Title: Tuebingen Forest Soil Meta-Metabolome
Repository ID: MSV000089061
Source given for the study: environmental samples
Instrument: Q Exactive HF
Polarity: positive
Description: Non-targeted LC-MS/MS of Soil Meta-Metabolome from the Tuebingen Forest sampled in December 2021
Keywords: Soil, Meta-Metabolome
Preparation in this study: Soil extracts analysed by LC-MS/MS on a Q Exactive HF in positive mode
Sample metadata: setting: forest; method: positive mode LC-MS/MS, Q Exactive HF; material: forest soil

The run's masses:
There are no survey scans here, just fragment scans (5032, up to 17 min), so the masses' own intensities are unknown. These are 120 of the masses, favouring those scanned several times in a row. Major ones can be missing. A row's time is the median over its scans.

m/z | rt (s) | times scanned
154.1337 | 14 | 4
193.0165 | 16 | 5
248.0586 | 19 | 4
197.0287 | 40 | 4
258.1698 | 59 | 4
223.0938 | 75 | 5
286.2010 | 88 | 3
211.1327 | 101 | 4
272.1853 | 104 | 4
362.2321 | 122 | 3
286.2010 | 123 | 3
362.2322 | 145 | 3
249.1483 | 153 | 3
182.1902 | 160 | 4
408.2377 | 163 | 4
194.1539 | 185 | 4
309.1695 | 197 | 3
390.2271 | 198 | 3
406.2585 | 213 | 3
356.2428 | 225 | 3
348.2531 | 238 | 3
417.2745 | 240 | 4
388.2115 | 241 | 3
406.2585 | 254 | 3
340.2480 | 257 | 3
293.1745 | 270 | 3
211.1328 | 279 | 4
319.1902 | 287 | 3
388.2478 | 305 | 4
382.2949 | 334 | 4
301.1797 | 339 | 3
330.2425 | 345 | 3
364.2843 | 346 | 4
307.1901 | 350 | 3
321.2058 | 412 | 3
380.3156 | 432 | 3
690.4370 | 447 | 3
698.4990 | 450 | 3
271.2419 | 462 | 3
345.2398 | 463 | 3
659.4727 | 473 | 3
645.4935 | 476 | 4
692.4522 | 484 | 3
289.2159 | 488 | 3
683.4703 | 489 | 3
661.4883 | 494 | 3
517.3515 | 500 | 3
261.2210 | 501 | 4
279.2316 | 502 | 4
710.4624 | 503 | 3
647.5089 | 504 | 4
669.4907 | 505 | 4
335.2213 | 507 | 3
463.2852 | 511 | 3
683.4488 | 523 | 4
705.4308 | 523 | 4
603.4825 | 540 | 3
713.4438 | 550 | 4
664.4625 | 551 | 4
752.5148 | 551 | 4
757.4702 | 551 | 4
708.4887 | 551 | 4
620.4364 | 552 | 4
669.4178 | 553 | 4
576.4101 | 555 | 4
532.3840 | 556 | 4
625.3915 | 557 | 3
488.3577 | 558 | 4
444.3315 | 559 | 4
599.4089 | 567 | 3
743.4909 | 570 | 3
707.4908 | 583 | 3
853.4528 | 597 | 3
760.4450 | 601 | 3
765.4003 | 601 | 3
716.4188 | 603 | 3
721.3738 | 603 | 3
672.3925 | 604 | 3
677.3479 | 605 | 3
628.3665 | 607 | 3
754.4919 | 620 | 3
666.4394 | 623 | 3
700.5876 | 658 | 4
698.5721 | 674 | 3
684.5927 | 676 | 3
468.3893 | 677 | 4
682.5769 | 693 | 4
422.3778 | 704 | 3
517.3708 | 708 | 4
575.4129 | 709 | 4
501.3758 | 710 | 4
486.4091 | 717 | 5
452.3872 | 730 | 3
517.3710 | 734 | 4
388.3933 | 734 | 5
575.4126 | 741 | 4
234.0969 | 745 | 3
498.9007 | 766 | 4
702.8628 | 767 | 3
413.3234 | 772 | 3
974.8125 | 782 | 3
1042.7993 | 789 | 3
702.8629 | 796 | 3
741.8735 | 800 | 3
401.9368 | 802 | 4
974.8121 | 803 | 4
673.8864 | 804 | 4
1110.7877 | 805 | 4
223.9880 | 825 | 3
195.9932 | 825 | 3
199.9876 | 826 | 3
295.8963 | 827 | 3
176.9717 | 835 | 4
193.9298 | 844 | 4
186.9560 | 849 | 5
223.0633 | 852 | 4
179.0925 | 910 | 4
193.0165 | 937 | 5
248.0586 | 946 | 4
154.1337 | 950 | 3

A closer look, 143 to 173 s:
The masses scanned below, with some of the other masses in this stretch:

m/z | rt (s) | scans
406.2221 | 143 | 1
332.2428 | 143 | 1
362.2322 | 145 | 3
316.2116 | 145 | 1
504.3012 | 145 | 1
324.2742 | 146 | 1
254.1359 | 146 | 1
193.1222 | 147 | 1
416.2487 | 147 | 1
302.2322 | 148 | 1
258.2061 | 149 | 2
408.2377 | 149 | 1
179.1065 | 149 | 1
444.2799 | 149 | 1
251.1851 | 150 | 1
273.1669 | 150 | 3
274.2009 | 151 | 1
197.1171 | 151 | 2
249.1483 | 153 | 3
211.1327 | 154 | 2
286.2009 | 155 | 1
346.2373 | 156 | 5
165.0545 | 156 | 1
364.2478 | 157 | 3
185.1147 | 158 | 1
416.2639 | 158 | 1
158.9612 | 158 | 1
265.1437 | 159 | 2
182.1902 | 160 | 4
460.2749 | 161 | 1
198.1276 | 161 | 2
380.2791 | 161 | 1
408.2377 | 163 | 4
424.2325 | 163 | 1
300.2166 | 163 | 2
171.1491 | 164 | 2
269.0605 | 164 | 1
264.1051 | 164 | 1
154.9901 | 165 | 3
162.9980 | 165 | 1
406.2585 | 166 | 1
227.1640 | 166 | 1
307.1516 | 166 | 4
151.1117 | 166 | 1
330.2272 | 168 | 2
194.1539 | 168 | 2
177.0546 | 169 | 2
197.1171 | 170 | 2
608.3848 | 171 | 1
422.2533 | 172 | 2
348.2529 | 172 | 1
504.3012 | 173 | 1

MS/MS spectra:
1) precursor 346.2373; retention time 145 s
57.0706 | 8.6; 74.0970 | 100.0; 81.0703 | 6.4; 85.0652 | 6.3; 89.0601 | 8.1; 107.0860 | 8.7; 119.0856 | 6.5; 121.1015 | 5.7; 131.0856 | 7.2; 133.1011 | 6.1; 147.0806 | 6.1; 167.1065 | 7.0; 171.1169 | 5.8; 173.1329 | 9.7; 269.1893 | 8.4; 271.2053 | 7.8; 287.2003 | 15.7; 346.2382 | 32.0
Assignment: Composition C21H32NO3+; not identified further.
Annotated peaks: m/z 57.0706 C4H9+; m/z 74.0970 C4H12N+; m/z 81.0703 C6H9+; m/z 85.0652 C5H9O+; m/z 107.0860 C8H11+; m/z 119.0856 C9H11+; m/z 167.1065 C10H15O2+ (loss of C11H17NO); m/z 271.2053 C19H27O+ (loss of C2H5NO2); m/z 287.2003 C19H27O2+ (loss of C2H5NO); m/z 346.2382 precursor

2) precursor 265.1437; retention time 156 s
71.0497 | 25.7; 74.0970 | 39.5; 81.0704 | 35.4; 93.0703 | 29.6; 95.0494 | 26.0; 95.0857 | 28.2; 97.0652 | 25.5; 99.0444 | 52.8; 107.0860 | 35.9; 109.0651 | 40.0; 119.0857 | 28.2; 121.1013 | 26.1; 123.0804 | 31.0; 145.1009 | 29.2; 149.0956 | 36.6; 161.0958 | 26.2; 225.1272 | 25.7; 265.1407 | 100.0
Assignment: Mass differences fit C6H10O4 to 119.0857. Low-mass fragments fit 161.0958 C11H13O+, 123.0804 C8H11O+, 119.0857 C9H11+, 109.0651 C7H9O+, 107.0860 C8H11+, 99.0444 C5H7O2+, 97.0652 C6H9O+, 95.0857 C7H11+, 95.0494 C6H7O+, 93.0703 C7H9+, 81.0704 C6H9+, 71.0497 C4H7O+.

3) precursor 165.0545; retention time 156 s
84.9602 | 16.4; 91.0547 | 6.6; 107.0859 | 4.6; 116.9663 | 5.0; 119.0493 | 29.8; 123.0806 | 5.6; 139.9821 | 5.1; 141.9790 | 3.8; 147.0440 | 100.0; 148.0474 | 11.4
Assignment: Composition C9H9O3+; not identified further.
Annotated peaks: m/z 91.0547 C7H7+ (loss of C2H2O3); m/z 119.0493 C8H7O+ (loss of CH2O2); m/z 147.0440 C9H7O2+ (loss of H2O)

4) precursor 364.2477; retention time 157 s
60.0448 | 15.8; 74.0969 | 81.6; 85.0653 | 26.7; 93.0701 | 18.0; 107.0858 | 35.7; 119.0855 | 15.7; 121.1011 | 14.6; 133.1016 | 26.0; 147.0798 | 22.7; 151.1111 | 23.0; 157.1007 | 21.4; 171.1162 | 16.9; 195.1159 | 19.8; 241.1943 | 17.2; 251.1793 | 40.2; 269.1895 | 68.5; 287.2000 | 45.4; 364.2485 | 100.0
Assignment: Composition C21H34NO4+; not identified further.
Annotated peaks: m/z 85.0653 C5H9O+; m/z 93.0701 C7H9+; m/z 107.0858 C8H11+; m/z 119.0855 C9H11+; m/z 151.1111 C10H15O+; m/z 251.1793 C19H23+; m/z 269.1895 C19H25O+; m/z 287.2000 C19H27O2+ (loss of C2H7NO2); m/z 364.2485 precursor

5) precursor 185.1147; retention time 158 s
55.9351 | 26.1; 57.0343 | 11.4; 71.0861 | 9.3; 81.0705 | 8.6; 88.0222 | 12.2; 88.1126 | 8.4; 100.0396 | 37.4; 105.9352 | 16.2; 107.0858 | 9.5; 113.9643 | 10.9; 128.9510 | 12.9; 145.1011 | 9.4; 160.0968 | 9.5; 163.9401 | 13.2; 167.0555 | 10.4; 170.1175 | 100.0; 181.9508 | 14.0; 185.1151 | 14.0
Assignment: Likely inorganic or metal-containing ion. A better scan would help confirm this.

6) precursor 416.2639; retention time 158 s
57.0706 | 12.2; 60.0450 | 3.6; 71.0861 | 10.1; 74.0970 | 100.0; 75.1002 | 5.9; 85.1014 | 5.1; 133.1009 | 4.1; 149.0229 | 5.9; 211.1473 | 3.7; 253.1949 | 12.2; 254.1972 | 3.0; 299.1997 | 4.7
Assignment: Tentative formulas, best first: C21H38NO7+ 0.61. Under C21H38NO7+: assigned ions: 253.1949 C19H25+, 149.0229 C8H5O3+, 85.1014 C6H13+, 71.0861 C5H11+, 57.0706 C4H9+.

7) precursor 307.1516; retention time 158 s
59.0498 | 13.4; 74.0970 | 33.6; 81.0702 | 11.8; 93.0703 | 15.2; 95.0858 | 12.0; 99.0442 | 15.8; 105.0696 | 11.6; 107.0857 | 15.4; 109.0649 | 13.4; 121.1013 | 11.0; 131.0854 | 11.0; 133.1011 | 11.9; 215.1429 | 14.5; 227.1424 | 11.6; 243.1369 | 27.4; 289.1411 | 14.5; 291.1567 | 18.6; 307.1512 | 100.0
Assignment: C15H24NaO5+; most likely C15H24O5 as [M+Na]+. No structure assigned.
Annotated peaks: m/z 59.0498 C3H7O+; m/z 81.0702 C6H9+; m/z 93.0703 C7H9+; m/z 95.0858 C7H11+; m/z 99.0442 C5H7O2+; m/z 105.0696 C8H9+; m/z 107.0857 C8H11+; m/z 109.0649 C7H9O+ (loss of C8H15NaO4); m/z 215.1429 C15H19O+; m/z 243.1369 C14H20NaO2+ (loss of CH2O2 + H2O); m/z 289.1411 C15H22NaO4+ (loss of H2O); m/z 307.1512 precursor

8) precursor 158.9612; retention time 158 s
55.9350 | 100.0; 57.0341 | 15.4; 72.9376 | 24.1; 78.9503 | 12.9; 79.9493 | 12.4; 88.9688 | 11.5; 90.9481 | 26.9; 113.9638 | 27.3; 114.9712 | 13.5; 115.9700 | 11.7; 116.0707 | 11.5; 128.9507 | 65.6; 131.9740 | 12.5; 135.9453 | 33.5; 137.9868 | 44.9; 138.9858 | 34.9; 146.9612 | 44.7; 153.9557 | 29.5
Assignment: Likely inorganic or metal-containing ion.

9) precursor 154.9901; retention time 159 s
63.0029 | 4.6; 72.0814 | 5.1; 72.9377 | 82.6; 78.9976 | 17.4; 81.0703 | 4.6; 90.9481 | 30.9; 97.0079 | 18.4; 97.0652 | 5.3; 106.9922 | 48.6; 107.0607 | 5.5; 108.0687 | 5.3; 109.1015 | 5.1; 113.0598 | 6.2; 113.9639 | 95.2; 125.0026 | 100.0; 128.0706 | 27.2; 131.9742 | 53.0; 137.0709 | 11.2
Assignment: Reads as iron adduct ion (FeC4H7N2O+).

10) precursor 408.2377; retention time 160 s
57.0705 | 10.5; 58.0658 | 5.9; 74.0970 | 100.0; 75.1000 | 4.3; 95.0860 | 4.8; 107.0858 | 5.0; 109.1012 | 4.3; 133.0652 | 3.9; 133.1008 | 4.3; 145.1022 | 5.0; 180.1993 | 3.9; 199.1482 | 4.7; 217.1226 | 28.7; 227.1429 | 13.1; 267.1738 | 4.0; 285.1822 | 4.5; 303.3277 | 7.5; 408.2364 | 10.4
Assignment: Tentative composition C22H34NO6+.
Annotated peaks: m/z 57.0705 C4H9+; m/z 58.0658 C3H8N+; m/z 74.0970 C4H12N+; m/z 95.0860 C7H11+; m/z 107.0858 C8H11+; m/z 109.1012 C8H13+; m/z 199.1482 C15H19+; m/z 217.1226 C14H17O2+ (loss of C8H17NO4); m/z 227.1429 C16H19O+ (loss of C6H15NO5); m/z 267.1738 C19H23O+; m/z 408.2364 precursor

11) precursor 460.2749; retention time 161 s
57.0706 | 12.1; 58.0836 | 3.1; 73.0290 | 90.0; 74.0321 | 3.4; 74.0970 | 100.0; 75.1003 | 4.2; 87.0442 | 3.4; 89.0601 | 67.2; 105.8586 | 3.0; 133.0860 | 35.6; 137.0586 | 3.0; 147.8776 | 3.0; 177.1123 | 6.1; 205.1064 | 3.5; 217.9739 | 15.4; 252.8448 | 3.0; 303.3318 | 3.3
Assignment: Composition C19H42NO11+; not identified further. A better scan would help confirm this.
Annotated peaks: m/z 57.0706 C4H9+; m/z 73.0290 C3H5O2+; m/z 89.0601 C4H9O2+; m/z 177.1123 C8H17O4+

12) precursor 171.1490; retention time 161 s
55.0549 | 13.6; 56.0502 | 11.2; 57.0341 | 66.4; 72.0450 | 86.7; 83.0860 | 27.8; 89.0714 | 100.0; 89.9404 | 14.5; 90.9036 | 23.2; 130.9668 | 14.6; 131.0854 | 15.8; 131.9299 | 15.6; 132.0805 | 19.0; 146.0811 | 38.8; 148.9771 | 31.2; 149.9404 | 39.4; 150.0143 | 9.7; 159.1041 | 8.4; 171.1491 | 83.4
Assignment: C9H19N2O+; most likely C9H18N2O as [M+H]+. No structure assigned.
Annotated peaks: m/z 55.0549 C4H7+ (loss of C5H12N2O); m/z 56.0502 C3H6N+ (loss of C6H13NO); m/z 57.0341 C3H5O+ (loss of C6H14N2); m/z 72.0450 C3H6NO+ (loss of C6H13N); m/z 83.0860 C6H11+ (loss of C3H8N2O); m/z 89.0714 C3H9N2O+ (loss of C6H10); m/z 171.1491 precursor

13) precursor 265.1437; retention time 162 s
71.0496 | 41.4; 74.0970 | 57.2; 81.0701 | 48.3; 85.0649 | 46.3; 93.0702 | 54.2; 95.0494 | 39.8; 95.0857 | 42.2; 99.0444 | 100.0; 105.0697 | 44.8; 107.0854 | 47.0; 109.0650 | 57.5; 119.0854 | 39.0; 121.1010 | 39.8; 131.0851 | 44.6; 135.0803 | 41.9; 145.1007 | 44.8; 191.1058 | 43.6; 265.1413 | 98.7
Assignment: Mass differences fit C6H10O4 to 119.0854. Low-mass fragments fit 135.0803 C9H11O+, 119.0854 C9H11+, 109.0650 C7H9O+, 107.0854 C8H11+, 105.0697 C8H9+, 99.0444 C5H7O2+, 95.0857 C7H11+, 95.0494 C6H7O+, 93.0702 C7H9+, 85.0649 C5H9O+, 81.0701 C6H9+, 71.0496 C4H7O+.

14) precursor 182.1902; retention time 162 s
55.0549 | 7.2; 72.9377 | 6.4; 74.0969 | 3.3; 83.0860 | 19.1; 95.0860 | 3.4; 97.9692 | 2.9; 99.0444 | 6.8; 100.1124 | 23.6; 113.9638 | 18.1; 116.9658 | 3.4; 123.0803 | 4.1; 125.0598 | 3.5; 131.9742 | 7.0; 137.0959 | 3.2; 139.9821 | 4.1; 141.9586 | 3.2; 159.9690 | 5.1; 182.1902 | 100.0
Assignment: Composition C12H24N+; not identified further.

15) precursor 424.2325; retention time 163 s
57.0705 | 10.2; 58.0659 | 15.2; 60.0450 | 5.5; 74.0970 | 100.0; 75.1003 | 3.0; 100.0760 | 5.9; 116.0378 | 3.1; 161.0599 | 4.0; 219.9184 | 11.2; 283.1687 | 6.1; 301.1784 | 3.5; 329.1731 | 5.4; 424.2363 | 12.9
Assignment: Tentative composition C22H34NO7+. A better scan would help confirm this.
Annotated peaks: m/z 57.0705 C4H9+; m/z 58.0659 C3H8N+; m/z 60.0450 C2H6NO+; m/z 74.0970 C4H12N+; m/z 100.0760 C5H10NO+; m/z 161.0599 C10H9O2+; m/z 283.1687 C19H23O2+; m/z 424.2363 precursor

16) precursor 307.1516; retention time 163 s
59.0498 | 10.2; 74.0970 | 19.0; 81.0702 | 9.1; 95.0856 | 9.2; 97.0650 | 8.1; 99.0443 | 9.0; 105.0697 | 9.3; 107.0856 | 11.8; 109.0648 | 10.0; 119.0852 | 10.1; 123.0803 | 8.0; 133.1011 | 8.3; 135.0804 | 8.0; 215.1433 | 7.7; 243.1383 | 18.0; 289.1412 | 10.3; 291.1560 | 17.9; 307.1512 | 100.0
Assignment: C15H24NaO5+; most likely C15H24O5 as [M+Na]+. No structure assigned.
Annotated peaks: m/z 59.0498 C3H7O+; m/z 81.0702 C6H9+; m/z 95.0856 C7H11+; m/z 97.0650 C6H9O+; m/z 99.0443 C5H7O2+; m/z 105.0697 C8H9+; m/z 107.0856 C8H11+; m/z 109.0648 C7H9O+ (loss of C8H15NaO4); m/z 119.0852 C9H11+ (loss of C6H13NaO5); m/z 123.0803 C8H11O+ (loss of C7H13NaO4); m/z 135.0804 C9H11O+ (loss of C6H13NaO4); m/z 215.1433 C15H19O+; m/z 289.1412 C15H22NaO4+ (loss of H2O); m/z 307.1512 precursor

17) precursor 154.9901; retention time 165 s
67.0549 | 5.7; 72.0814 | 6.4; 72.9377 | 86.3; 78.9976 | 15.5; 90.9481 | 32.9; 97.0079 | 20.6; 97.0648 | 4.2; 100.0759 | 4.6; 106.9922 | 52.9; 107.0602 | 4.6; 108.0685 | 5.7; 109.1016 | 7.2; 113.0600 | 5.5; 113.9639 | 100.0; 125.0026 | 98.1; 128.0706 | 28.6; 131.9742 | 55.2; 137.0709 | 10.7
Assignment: Reads as iron adduct ion (FeC4H7N2O+).

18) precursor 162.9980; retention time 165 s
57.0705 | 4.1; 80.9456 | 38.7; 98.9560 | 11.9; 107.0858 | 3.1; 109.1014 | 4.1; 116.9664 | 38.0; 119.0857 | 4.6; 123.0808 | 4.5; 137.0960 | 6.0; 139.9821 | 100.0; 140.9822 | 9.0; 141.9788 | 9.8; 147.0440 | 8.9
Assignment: Likely inorganic or metal-containing ion.

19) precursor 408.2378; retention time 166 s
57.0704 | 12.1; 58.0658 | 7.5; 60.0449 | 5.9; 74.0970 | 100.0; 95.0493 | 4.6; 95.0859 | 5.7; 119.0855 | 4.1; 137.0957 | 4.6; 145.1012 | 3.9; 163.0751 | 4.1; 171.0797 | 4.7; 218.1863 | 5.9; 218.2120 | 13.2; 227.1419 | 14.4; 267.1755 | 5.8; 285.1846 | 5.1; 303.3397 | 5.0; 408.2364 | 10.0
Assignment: Tentative composition C22H34NO6+.
Annotated peaks: m/z 57.0704 C4H9+; m/z 58.0658 C3H8N+; m/z 60.0449 C2H6NO+; m/z 74.0970 C4H12N+; m/z 95.0493 C6H7O+; m/z 95.0859 C7H11+; m/z 119.0855 C9H11+; m/z 137.0957 C9H13O+; m/z 163.0751 C10H11O2+; m/z 171.0797 C12H11O+; m/z 218.2120 C12H28NO2+ (loss of C10H6O4); m/z 267.1755 C19H23O+; m/z 285.1846 C19H25O2+ (loss of C3H9NO4); m/z 408.2364 precursor

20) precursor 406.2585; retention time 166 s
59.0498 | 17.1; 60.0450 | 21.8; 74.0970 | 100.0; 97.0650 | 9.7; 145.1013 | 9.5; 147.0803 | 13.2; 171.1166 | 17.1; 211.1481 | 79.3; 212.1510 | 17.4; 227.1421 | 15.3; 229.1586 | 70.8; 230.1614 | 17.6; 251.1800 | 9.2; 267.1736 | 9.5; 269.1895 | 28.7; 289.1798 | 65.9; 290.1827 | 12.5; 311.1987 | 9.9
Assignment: Composition C23H36NO5+; not identified further.
Annotated peaks: m/z 59.0498 C3H7O+; m/z 97.0650 C6H9O+; m/z 211.1481 C16H19+ (loss of C7H17NO5); m/z 229.1586 C16H21O+ (loss of C7H15NO4); m/z 269.1895 C19H25O+ (loss of C4H11NO4); m/z 289.1798 C18H25O3+ (loss of C5H11NO2)

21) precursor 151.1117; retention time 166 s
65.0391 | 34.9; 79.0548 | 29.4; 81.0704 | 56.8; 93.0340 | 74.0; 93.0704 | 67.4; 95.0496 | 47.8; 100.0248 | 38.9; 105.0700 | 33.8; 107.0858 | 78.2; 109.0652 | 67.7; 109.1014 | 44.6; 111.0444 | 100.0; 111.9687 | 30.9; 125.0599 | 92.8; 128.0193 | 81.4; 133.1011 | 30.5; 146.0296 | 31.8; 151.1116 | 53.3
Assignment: Composition C10H15O+; not identified further.
Annotated peaks: m/z 65.0391 C5H5+ (loss of C5H10O); m/z 79.0548 C6H7+ (loss of C4H8O); m/z 81.0704 C6H9+ (loss of C4H6O); m/z 93.0340 C6H5O+ (loss of C4H10); m/z 93.0704 C7H9+ (loss of C3H6O); m/z 95.0496 C6H7O+ (loss of C4H8); m/z 105.0700 C8H9+ (loss of C2H6O); m/z 107.0858 C8H11+ (loss of C2H4O); m/z 109.0652 C7H9O+ (loss of C3H6); m/z 109.1014 C8H13+ (loss of C2H2O); m/z 151.1116 precursor

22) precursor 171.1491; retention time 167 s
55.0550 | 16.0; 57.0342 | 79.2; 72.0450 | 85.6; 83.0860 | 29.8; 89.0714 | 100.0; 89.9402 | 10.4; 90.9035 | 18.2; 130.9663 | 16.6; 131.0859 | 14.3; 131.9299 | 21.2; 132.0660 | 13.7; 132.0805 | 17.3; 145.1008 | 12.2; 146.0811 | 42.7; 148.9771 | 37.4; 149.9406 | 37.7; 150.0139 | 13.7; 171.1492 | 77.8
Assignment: C9H19N2O+; most likely C9H18N2O as [M+H]+. No structure assigned.
Annotated peaks: m/z 55.0550 C4H7+ (loss of C5H12N2O); m/z 57.0342 C3H5O+ (loss of C6H14N2); m/z 72.0450 C3H6NO+ (loss of C6H13N); m/z 83.0860 C6H11+ (loss of C3H8N2O); m/z 89.0714 C3H9N2O+ (loss of C6H10); m/z 171.1492 precursor

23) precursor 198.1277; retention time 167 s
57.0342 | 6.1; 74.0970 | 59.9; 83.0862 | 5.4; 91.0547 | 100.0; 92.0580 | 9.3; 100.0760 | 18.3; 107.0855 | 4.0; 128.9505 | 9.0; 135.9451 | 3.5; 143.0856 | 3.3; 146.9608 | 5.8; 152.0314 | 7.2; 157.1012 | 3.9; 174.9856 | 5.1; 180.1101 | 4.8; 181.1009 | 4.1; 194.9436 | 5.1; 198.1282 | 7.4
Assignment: Composition C14H16N+; not identified further.
Annotated peaks: m/z 83.0862 C6H11+ (loss of C8H5N); m/z 91.0547 C7H7+ (loss of C7H9N); m/z 181.1009 C14H13+ (loss of NH3); m/z 198.1282 precursor

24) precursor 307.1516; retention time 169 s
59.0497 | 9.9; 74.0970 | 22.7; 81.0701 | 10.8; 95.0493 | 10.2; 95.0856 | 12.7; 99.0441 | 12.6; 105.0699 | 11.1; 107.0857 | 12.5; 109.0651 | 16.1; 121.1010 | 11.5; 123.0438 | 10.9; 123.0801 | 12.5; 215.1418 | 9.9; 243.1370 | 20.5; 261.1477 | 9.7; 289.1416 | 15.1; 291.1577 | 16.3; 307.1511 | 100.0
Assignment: C15H24NaO5+; most likely C15H24O5 as [M+Na]+. No structure assigned.
Annotated peaks: m/z 59.0497 C3H7O+; m/z 81.0701 C6H9+; m/z 95.0493 C6H7O+; m/z 95.0856 C7H11+; m/z 99.0441 C5H7O2+; m/z 105.0699 C8H9+; m/z 107.0857 C8H11+; m/z 109.0651 C7H9O+ (loss of C8H15NaO4); m/z 123.0438 C7H7O2+ (loss of C8H17NaO3); m/z 123.0801 C8H11O+ (loss of C7H13NaO4); m/z 215.1418 C13H20NaO+ (loss of C2H4O4); m/z 289.1416 C15H22NaO4+ (loss of H2O); m/z 307.1511 precursor

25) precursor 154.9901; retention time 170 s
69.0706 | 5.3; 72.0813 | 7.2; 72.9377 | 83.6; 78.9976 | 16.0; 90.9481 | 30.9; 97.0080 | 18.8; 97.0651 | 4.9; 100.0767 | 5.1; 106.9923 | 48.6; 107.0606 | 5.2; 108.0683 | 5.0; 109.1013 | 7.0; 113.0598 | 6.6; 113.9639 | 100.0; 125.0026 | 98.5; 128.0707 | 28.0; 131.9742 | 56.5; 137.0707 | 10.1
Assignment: Reads as iron adduct ion (FeC4H7N2O+).

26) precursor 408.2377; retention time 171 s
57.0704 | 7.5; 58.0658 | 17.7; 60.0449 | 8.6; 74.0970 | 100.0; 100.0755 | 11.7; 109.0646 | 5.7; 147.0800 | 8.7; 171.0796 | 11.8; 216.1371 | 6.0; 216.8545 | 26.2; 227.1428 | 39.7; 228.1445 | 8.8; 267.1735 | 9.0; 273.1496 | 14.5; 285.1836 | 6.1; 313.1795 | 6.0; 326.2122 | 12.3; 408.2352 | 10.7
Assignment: Tentative composition C22H34NO6+.
Annotated peaks: m/z 57.0704 C4H9+; m/z 109.0646 C7H9O+; m/z 227.1428 C16H19O+ (loss of C6H15NO5); m/z 273.1496 C17H21O3+ (loss of C5H13NO3); m/z 313.1795 C20H25O3+; m/z 326.2122 C21H28NO2+; m/z 408.2352 precursor

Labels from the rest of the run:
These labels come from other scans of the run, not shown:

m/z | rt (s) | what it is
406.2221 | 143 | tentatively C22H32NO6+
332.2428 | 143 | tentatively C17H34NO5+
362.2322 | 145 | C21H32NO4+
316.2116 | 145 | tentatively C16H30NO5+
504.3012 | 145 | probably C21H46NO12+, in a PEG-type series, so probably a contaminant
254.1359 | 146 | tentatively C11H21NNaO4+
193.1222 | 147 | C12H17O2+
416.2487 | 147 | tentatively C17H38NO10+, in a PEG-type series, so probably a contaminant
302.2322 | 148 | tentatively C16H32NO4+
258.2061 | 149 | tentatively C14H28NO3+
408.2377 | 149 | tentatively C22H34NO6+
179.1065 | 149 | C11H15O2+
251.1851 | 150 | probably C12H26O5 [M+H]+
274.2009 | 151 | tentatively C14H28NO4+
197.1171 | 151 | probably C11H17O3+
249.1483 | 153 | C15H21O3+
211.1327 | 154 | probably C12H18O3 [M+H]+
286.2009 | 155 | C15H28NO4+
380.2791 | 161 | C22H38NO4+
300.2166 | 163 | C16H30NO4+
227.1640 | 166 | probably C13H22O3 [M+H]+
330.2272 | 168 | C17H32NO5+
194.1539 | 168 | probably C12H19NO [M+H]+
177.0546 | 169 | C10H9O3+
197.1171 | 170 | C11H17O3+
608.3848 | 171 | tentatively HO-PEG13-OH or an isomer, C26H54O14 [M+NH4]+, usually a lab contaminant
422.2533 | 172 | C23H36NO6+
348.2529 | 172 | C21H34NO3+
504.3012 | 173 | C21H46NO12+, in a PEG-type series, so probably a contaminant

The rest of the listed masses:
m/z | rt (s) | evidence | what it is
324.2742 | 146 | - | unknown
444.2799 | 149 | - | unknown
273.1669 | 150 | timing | probably [M+Na]+ of the molecule that gives 251.1851 (C12H26O5)
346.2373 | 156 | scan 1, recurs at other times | C21H32NO3+ (perhaps background, or a peak's tail)
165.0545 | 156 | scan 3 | C9H9O3+
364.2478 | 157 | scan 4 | C21H34NO4+
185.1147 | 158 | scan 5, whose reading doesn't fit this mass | unknown
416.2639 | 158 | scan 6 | unknown
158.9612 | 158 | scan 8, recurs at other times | probably an inorganic or metal-containing ion (perhaps background, or a peak's tail)
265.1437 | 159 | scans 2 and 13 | unknown
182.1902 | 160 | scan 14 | probably C12H24N+
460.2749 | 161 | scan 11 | probably C19H42NO11+, in a PEG-type series, so probably a contaminant
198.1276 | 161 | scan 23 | C14H16N+
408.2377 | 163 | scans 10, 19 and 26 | tentatively C22H34NO6+
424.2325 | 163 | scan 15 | tentatively C22H34NO7+
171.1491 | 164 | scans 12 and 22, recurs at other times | probably C9H18N2O [M+H]+ (perhaps background, or a peak's tail)
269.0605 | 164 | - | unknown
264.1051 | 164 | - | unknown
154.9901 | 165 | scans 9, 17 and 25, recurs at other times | probably an iron adduct ion (perhaps background, or a peak's tail)
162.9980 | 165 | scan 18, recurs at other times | probably an inorganic or metal-containing ion (perhaps background, or a peak's tail)
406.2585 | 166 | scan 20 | C23H36NO5+
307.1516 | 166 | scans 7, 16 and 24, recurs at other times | probably C15H24O5 [M+Na]+ (perhaps background, or a peak's tail)
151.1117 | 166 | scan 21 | C10H15O+

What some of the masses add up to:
- At 150 s, 2 masses probably come from one molecule, C12H26O5: 251.1851 [M+H]+ and 273.1669 [M+Na]+.